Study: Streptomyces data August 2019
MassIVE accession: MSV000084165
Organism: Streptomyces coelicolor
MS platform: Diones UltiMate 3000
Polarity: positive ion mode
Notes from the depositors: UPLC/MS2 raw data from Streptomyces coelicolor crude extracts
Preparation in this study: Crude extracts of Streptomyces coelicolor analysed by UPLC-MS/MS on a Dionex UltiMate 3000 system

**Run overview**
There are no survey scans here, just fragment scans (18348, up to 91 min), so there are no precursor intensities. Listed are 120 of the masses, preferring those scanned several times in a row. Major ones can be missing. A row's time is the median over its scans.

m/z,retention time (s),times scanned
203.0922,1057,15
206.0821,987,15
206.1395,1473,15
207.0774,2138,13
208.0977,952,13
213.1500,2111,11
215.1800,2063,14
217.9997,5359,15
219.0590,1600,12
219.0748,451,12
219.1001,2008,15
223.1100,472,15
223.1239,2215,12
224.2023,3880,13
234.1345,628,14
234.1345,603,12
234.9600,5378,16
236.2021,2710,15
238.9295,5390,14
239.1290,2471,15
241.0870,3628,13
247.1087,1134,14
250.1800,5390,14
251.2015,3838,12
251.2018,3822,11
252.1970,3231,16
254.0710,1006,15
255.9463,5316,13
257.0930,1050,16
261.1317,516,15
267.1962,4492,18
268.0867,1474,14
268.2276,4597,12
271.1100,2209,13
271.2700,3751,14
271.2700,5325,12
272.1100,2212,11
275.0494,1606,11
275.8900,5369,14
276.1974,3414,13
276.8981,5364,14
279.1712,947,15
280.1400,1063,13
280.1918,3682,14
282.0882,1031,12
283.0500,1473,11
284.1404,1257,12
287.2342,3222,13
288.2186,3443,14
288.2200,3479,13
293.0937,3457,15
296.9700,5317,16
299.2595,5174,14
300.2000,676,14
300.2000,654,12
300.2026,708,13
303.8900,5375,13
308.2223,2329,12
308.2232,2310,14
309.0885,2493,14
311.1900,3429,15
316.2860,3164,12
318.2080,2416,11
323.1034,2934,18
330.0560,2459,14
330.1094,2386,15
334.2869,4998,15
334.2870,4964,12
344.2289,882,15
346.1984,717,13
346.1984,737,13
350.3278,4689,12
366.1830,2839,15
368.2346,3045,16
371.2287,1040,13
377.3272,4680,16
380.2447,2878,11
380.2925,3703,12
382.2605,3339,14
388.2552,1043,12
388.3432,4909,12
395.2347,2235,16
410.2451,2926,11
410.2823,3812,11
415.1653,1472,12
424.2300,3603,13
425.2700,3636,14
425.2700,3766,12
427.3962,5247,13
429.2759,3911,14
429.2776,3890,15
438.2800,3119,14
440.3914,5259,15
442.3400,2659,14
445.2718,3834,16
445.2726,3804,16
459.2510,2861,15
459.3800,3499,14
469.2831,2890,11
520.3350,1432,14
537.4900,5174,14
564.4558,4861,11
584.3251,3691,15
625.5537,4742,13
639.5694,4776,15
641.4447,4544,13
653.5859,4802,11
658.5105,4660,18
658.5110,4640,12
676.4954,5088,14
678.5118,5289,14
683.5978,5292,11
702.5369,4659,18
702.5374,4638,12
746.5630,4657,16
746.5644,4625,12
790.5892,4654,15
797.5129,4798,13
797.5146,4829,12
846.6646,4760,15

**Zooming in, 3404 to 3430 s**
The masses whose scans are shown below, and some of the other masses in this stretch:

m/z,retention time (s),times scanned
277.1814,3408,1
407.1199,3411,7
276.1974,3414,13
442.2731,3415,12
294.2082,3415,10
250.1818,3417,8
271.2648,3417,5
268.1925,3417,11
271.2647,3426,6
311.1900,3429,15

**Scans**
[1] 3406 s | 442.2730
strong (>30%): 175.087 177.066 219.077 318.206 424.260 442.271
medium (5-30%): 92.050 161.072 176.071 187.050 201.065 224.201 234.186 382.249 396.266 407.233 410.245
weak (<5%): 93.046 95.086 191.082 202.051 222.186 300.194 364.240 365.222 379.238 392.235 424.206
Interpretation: Ion formula C25H36N3O4+; adduct and structure open. This scan alone may not settle the call.
Peak formulas, by exact mass:
442.271: C25H36N3O4+ precursor
424.260: C25H34N3O3+ (loss of H2O)
410.245: C24H32N3O3+ (loss of CH4O)
396.266: C24H34N3O2+ (loss of CH2O2)
392.235: C24H30N3O2+
300.194: C14H26N3O4+ (loss of C11H10)
234.186: C15H24NO+
224.201: C14H26NO+
187.050: C10H7N2O2+
177.066: C9H9N2O2+
176.071: C10H10NO2+
175.087: C10H11N2O+
161.072: C9H9N2O+
95.086: C7H11+
92.050: C6H6N+

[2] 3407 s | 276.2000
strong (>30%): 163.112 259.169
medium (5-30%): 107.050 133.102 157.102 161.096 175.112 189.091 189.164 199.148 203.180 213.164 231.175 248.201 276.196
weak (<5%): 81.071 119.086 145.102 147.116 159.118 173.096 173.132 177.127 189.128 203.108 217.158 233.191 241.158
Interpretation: No confident match or formula.

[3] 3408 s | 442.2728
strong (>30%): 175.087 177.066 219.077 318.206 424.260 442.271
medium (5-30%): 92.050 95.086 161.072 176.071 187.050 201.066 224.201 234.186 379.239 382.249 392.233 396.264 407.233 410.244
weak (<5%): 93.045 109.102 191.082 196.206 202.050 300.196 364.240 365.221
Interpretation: Tentative composition C25H36N3O4+. This scan alone may not settle the call.

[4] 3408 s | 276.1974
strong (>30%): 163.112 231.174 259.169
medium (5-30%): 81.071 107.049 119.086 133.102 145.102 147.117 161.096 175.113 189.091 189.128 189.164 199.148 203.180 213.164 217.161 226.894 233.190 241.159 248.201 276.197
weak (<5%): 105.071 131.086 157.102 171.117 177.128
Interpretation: Tentative composition C17H26NO2+. Possibly formed in the source.

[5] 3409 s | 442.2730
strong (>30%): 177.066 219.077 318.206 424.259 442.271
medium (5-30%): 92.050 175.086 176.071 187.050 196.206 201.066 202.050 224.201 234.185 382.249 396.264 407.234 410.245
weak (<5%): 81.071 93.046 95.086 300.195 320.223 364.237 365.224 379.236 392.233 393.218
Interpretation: Tentative composition C25H36N3O4+. This scan alone may not settle the call.

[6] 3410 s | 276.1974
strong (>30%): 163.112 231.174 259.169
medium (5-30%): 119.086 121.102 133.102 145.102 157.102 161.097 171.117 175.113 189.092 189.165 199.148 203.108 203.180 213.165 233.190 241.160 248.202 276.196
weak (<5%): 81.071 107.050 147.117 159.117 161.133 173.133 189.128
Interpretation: Tentative composition C17H26NO2+.

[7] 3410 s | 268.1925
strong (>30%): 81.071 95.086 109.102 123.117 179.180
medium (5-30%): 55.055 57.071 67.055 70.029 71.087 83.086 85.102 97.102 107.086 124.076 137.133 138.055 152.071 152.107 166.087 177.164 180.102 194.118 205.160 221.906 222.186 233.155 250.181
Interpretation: Tentative composition C15H26NO3+.
Peak formulas, by exact mass:
250.181: C15H24NO2+ (loss of H2O)
233.155: C15H21O2+ (loss of H2O + NH3)
222.186: C14H24NO+ (loss of CH2O2)
205.160: C14H21O+ (loss of CH5NO2)
194.118: C11H16NO2+ (loss of C4H10O)
180.102: C10H14NO2+ (loss of C5H12O)
179.180: C13H23+ (loss of C2H3NO3)
166.087: C9H12NO2+ (loss of C6H14O)
152.107: C9H14NO+ (loss of C6H12O2)
152.071: C8H10NO2+ (loss of C7H16O)
138.055: C7H8NO2+ (loss of C8H18O)
137.133: C10H17+ (loss of C5H9NO3)
124.076: C7H10NO+ (loss of C8H16O2)
123.117: C9H15+ (loss of C6H11NO3)
109.102: C8H13+ (loss of C7H13NO3)
107.086: C8H11+ (loss of C7H15NO3)
97.102: C7H13+ (loss of C8H13NO3)
95.086: C7H11+ (loss of C8H15NO3)
85.102: C6H13+ (loss of C9H13NO3)
83.086: C6H11+ (loss of C9H15NO3)
81.071: C6H9+ (loss of C9H17NO3)
71.087: C5H11+ (loss of C10H15NO3)
70.029: C3H4NO+ (loss of C12H22O2)
67.055: C5H7+
57.071: C4H9+
55.055: C4H7+

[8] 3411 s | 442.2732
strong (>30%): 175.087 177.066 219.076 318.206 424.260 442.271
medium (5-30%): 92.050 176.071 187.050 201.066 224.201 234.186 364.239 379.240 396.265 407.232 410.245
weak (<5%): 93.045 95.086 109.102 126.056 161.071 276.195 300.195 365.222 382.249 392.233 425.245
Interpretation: Tentative composition C25H36N3O4+. This scan alone may not settle the call.

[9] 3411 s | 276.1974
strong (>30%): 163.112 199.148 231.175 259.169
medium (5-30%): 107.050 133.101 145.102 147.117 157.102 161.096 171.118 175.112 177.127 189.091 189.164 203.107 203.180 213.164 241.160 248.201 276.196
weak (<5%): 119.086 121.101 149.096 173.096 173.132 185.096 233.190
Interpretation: Tentative composition C17H26NO2+. Possibly formed in the source.

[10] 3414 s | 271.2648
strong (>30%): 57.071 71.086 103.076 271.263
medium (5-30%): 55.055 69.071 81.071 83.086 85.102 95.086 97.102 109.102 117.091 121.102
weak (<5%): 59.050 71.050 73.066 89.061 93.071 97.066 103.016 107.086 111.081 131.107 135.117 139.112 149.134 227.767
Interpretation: C17H35O2+; most likely C17H34O2 as [M+H]+. No structure assigned. Class: Fatty Acyls.
Candidates for C17H34O2 [M+H]+, with the chance of each:
Methyl hexadecanoate, CCCCCCCCCCCCCCCC(=O)OC 0.38
not listed 0.62
Peak formulas, by exact mass:
271.263: C17H35O2+ precursor
149.134: C11H17+
139.112: C9H15O+
135.117: C10H15+
131.107: C7H15O2+ (loss of C10H20)
121.102: C9H13+
117.091: C6H13O2+ (loss of C11H22)
111.081: C7H11O+
109.102: C8H13+
107.086: C8H11+
103.076: C5H11O2+ (loss of C12H24)
97.102: C7H13+ (loss of C10H22O2)
97.066: C6H9O+
95.086: C7H11+
93.071: C7H9+
85.102: C6H13+ (loss of C11H22O2)
83.086: C6H11+ (loss of C11H24O2)
81.071: C6H9+
73.066: C4H9O+ (loss of C13H26O)
71.086: C5H11+
71.050: C4H7O+
69.071: C5H9+
59.050: C3H7O+
57.071: C4H9+
55.055: C4H7+

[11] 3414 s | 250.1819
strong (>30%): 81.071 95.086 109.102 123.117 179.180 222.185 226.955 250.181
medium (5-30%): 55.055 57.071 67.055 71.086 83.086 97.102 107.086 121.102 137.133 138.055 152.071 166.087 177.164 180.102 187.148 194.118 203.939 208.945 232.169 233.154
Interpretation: Tentative composition C15H24NO2+. This scan alone may not settle the call.
Peak formulas, by exact mass:
250.181: C15H24NO2+ precursor
194.118: C11H16NO2+ (loss of C4H8)
187.148: C14H19+ (loss of CH5NO2)
180.102: C10H14NO2+ (loss of C5H10)
179.180: C13H23+ (loss of C2HNO2)
166.087: C9H12NO2+ (loss of C6H12)
152.071: C8H10NO2+ (loss of C7H14)
138.055: C7H8NO2+ (loss of C8H16)
137.133: C10H17+ (loss of C5H7NO2)
123.117: C9H15+ (loss of C6H9NO2)
121.102: C9H13+ (loss of C6H11NO2)
109.102: C8H13+ (loss of C7H11NO2)
107.086: C8H11+ (loss of C7H13NO2)
97.102: C7H13+ (loss of C8H11NO2)
95.086: C7H11+ (loss of C8H13NO2)
83.086: C6H11+ (loss of C9H13NO2)
81.071: C6H9+ (loss of C9H15NO2)
71.086: C5H11+ (loss of C10H13NO2)
67.055: C5H7+ (loss of C10H17NO2)
57.071: C4H9+ (loss of C11H15NO2)
55.055: C4H7+ (loss of C11H17NO2)

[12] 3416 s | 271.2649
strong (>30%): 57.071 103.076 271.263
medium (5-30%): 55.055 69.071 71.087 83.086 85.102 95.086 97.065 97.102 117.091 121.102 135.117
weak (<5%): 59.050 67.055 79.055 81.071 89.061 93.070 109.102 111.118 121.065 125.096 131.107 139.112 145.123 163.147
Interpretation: C17H35O2+; most likely C17H34O2 as [M+H]+. No structure assigned. Class: Fatty Acyls.
Candidates for C17H34O2 [M+H]+, with the chance of each:
Methyl hexadecanoate, CCCCCCCCCCCCCCCC(=O)OC 0.38
not listed 0.62
Peak formulas, by exact mass:
271.263: C17H35O2+ precursor
145.123: C8H17O2+ (loss of C9H18)
139.112: C9H15O+
135.117: C10H15+
131.107: C7H15O2+ (loss of C10H20)
125.096: C8H13O+
121.102: C9H13+
117.091: C6H13O2+ (loss of C11H22)
111.118: C8H15+ (loss of C9H20O2)
109.102: C8H13+
103.076: C5H11O2+ (loss of C12H24)
97.102: C7H13+ (loss of C10H22O2)
97.065: C6H9O+
95.086: C7H11+
93.070: C7H9+
85.102: C6H13+ (loss of C11H22O2)
83.086: C6H11+ (loss of C11H24O2)
81.071: C6H9+
79.055: C6H7+
71.087: C5H11+
69.071: C5H9+
67.055: C5H7+
59.050: C3H7O+
57.071: C4H9+
55.055: C4H7+

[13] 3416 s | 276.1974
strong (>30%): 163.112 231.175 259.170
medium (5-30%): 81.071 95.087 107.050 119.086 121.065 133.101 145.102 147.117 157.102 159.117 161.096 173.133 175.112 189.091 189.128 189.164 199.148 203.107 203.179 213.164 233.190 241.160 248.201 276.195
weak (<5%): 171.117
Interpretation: Tentative composition C17H26NO2+.
Peak formulas, by exact mass:
276.195: C17H26NO2+ precursor
248.201: C16H26NO+ (loss of CO)
241.160: C17H21O+ (loss of H2O + NH3)
231.175: C16H23O+ (loss of CH3NO)
199.148: C15H19+ (loss of C2H7NO2)
189.128: C13H17O+ (loss of C4H9NO)
175.112: C12H15O+ (loss of C5H11NO)
173.133: C13H17+ (loss of C4H9NO2)
163.112: C11H15O+ (loss of C6H11NO)
161.096: C11H13O+ (loss of C6H13NO)
159.117: C12H15+ (loss of C5H11NO2)
157.102: C12H13+ (loss of C5H13NO2)
147.117: C11H15+ (loss of C6H11NO2)
145.102: C11H13+ (loss of C6H13NO2)
133.101: C10H13+ (loss of C7H13NO2)
121.065: C8H9O+ (loss of C9H17NO)
119.086: C9H11+ (loss of C8H15NO2)
107.050: C7H7O+ (loss of C10H19NO)
95.087: C7H11+ (loss of C10H15NO2)
81.071: C6H9+ (loss of C11H17NO2)

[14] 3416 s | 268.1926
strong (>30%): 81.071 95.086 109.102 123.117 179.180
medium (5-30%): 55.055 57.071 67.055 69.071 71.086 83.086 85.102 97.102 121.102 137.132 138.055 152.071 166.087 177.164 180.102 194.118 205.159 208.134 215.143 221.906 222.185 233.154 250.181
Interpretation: Tentative composition C15H26NO3+.
Peak formulas, by exact mass:
250.181: C15H24NO2+ (loss of H2O)
208.134: C12H18NO2+ (loss of C3H8O)
205.159: C14H21O+ (loss of CH5NO2)
194.118: C11H16NO2+ (loss of C4H10O)
179.180: C13H23+ (loss of C2H3NO3)
177.164: C13H21+ (loss of C2H5NO3)
166.087: C9H12NO2+ (loss of C6H14O)
152.071: C8H10NO2+ (loss of C7H16O)
138.055: C7H8NO2+ (loss of C8H18O)
137.132: C10H17+ (loss of C5H9NO3)
123.117: C9H15+ (loss of C6H11NO3)
121.102: C9H13+ (loss of C6H13NO3)
109.102: C8H13+ (loss of C7H13NO3)
97.102: C7H13+ (loss of C8H13NO3)
95.086: C7H11+ (loss of C8H15NO3)
85.102: C6H13+ (loss of C9H13NO3)
83.086: C6H11+ (loss of C9H15NO3)
81.071: C6H9+ (loss of C9H17NO3)
71.086: C5H11+ (loss of C10H15NO3)
69.071: C5H9+ (loss of C10H17NO3)
67.055: C5H7+
57.071: C4H9+
55.055: C4H7+

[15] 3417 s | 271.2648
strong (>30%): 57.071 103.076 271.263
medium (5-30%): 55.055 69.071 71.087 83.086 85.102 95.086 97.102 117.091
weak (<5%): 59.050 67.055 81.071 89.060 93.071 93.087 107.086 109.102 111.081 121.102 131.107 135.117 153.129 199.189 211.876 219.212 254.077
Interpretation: C17H35O2+; most likely C17H34O2 as [M+H]+. No structure assigned. Class: Fatty Acyls.
Candidates for C17H34O2 [M+H]+, with the chance of each:
Methyl hexadecanoate, CCCCCCCCCCCCCCCC(=O)OC 0.38
not listed 0.62
Peak formulas, by exact mass:
271.263: C17H35O2+ precursor
219.212: C16H27+
135.117: C10H15+
131.107: C7H15O2+ (loss of C10H20)
121.102: C9H13+
117.091: C6H13O2+ (loss of C11H22)
111.081: C7H11O+
109.102: C8H13+
107.086: C8H11+
103.076: C5H11O2+ (loss of C12H24)
97.102: C7H13+ (loss of C10H22O2)
95.086: C7H11+
93.071: C7H9+
85.102: C6H13+ (loss of C11H22O2)
83.086: C6H11+ (loss of C11H24O2)
81.071: C6H9+
71.087: C5H11+
69.071: C5H9+
67.055: C5H7+
59.050: C3H7O+
57.071: C4H9+
55.055: C4H7+

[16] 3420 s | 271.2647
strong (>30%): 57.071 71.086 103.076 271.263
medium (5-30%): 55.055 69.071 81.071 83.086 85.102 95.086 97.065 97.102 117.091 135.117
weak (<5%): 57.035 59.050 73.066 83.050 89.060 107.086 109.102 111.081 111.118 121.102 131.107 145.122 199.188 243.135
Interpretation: C17H35O2+; most likely C17H34O2 as [M+H]+. No structure assigned. Class: Fatty Acyls.
Candidates for C17H34O2 [M+H]+, with the chance of each:
Methyl hexadecanoate, CCCCCCCCCCCCCCCC(=O)OC 0.38
not listed 0.62
Peak formulas, by exact mass:
271.263: C17H35O2+ precursor
145.122: C8H17O2+ (loss of C9H18)
135.117: C10H15+
131.107: C7H15O2+ (loss of C10H20)
121.102: C9H13+
117.091: C6H13O2+ (loss of C11H22)
111.118: C8H15+ (loss of C9H20O2)
111.081: C7H11O+
109.102: C8H13+
107.086: C8H11+
103.076: C5H11O2+ (loss of C12H24)
97.102: C7H13+ (loss of C10H22O2)
97.065: C6H9O+
95.086: C7H11+
85.102: C6H13+ (loss of C11H22O2)
83.086: C6H11+ (loss of C11H24O2)
83.050: C5H7O+
81.071: C6H9+
73.066: C4H9O+ (loss of C13H26O)
71.086: C5H11+
69.071: C5H9+
59.050: C3H7O+
57.071: C4H9+
57.035: C3H5O+
55.055: C4H7+

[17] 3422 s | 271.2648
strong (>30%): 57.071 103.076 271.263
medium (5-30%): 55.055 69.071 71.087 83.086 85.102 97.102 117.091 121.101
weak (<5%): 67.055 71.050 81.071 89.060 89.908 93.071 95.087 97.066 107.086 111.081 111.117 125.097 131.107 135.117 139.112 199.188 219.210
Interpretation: Ion formula C17H35O2+; adduct and structure open. Class: Fatty Acyls.
Peak formulas, by exact mass:
271.263: C17H35O2+ precursor
139.112: C9H15O+
135.117: C10H15+
131.107: C7H15O2+ (loss of C10H20)
125.097: C8H13O+
121.101: C9H13+
117.091: C6H13O2+ (loss of C11H22)
111.117: C8H15+ (loss of C9H20O2)
111.081: C7H11O+
107.086: C8H11+
103.076: C5H11O2+ (loss of C12H24)
97.102: C7H13+ (loss of C10H22O2)
97.066: C6H9O+
95.087: C7H11+
93.071: C7H9+
85.102: C6H13+ (loss of C11H22O2)
83.086: C6H11+ (loss of C11H24O2)
81.071: C6H9+
71.087: C5H11+
71.050: C4H7O+
69.071: C5H9+
67.055: C5H7+
57.071: C4H9+
55.055: C4H7+

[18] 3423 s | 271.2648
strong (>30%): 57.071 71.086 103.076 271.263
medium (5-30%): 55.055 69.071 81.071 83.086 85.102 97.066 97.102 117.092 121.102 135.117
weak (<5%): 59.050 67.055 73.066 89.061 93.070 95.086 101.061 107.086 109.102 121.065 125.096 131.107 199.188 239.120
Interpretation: C17H35O2+; most likely C17H34O2 as [M+H]+. No structure assigned. Class: Fatty Acyls.
Candidates for C17H34O2 [M+H]+, with the chance of each:
Methyl hexadecanoate, CCCCCCCCCCCCCCCC(=O)OC 0.38
not listed 0.62
Peak formulas, by exact mass:
271.263: C17H35O2+ precursor
135.117: C10H15+
131.107: C7H15O2+ (loss of C10H20)
125.096: C8H13O+
121.102: C9H13+
117.092: C6H13O2+ (loss of C11H22)
109.102: C8H13+
107.086: C8H11+
103.076: C5H11O2+ (loss of C12H24)
101.061: C5H9O2+ (loss of C12H26)
97.102: C7H13+ (loss of C10H22O2)
97.066: C6H9O+
95.086: C7H11+
93.070: C7H9+
85.102: C6H13+ (loss of C11H22O2)
83.086: C6H11+ (loss of C11H24O2)
81.071: C6H9+
73.066: C4H9O+ (loss of C13H26O)
71.086: C5H11+
69.071: C5H9+
67.055: C5H7+
59.050: C3H7O+
57.071: C4H9+
55.055: C4H7+

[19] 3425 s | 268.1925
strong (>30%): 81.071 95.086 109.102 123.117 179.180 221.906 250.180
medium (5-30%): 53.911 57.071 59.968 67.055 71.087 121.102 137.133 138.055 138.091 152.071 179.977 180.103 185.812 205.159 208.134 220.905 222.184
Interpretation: Tentative composition C15H26NO3+.
Peak formulas, by exact mass:
208.134: C12H18NO2+ (loss of C3H8O)
180.103: C10H14NO2+ (loss of C5H12O)
179.180: C13H23+ (loss of C2H3NO3)
152.071: C8H10NO2+ (loss of C7H16O)
138.055: C7H8NO2+ (loss of C8H18O)
137.133: C10H17+ (loss of C5H9NO3)
123.117: C9H15+ (loss of C6H11NO3)
121.102: C9H13+ (loss of C6H13NO3)
109.102: C8H13+ (loss of C7H13NO3)
95.086: C7H11+ (loss of C8H15NO3)
81.071: C6H9+ (loss of C9H17NO3)
71.087: C5H11+ (loss of C10H15NO3)
67.055: C5H7+
57.071: C4H9+

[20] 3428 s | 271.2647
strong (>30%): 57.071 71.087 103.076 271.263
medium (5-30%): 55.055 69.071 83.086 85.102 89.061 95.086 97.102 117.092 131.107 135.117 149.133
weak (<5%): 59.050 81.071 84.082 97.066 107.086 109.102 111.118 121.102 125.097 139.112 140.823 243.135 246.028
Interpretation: C17H35O2+; most likely C17H34O2 as [M+H]+. No structure assigned. Class: Fatty Acyls.
Candidates for C17H34O2 [M+H]+, with the chance of each:
Methyl hexadecanoate, CCCCCCCCCCCCCCCC(=O)OC 0.38
not listed 0.62
Peak formulas, by exact mass:
271.263: C17H35O2+ precursor
149.133: C11H17+
139.112: C9H15O+
135.117: C10H15+
131.107: C7H15O2+ (loss of C10H20)
125.097: C8H13O+
121.102: C9H13+
117.092: C6H13O2+ (loss of C11H22)
111.118: C8H15+ (loss of C9H20O2)
109.102: C8H13+
107.086: C8H11+
103.076: C5H11O2+ (loss of C12H24)
97.102: C7H13+ (loss of C10H22O2)
97.066: C6H9O+
95.086: C7H11+
85.102: C6H13+ (loss of C11H22O2)
83.086: C6H11+ (loss of C11H24O2)
81.071: C6H9+
71.087: C5H11+
69.071: C5H9+
59.050: C3H7O+
57.071: C4H9+
55.055: C4H7+

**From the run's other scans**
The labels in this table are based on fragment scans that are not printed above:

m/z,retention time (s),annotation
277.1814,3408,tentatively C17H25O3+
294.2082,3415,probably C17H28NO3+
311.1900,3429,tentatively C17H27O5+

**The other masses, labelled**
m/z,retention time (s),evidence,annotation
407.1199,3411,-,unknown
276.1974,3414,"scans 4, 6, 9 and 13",tentatively C17H26NO2+
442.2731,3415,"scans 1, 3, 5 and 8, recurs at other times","probably C25H36N3O4+ (perhaps background, or a peak's tail)"
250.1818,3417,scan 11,tentatively C15H24NO2+
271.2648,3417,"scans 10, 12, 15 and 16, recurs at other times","probably C17H34O2 [M+H]+ (perhaps background, or a peak's tail)"
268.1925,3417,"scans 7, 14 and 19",tentatively C15H26NO3+
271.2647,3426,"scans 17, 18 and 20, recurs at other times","probably C17H34O2 [M+H]+ (perhaps background, or a peak's tail)"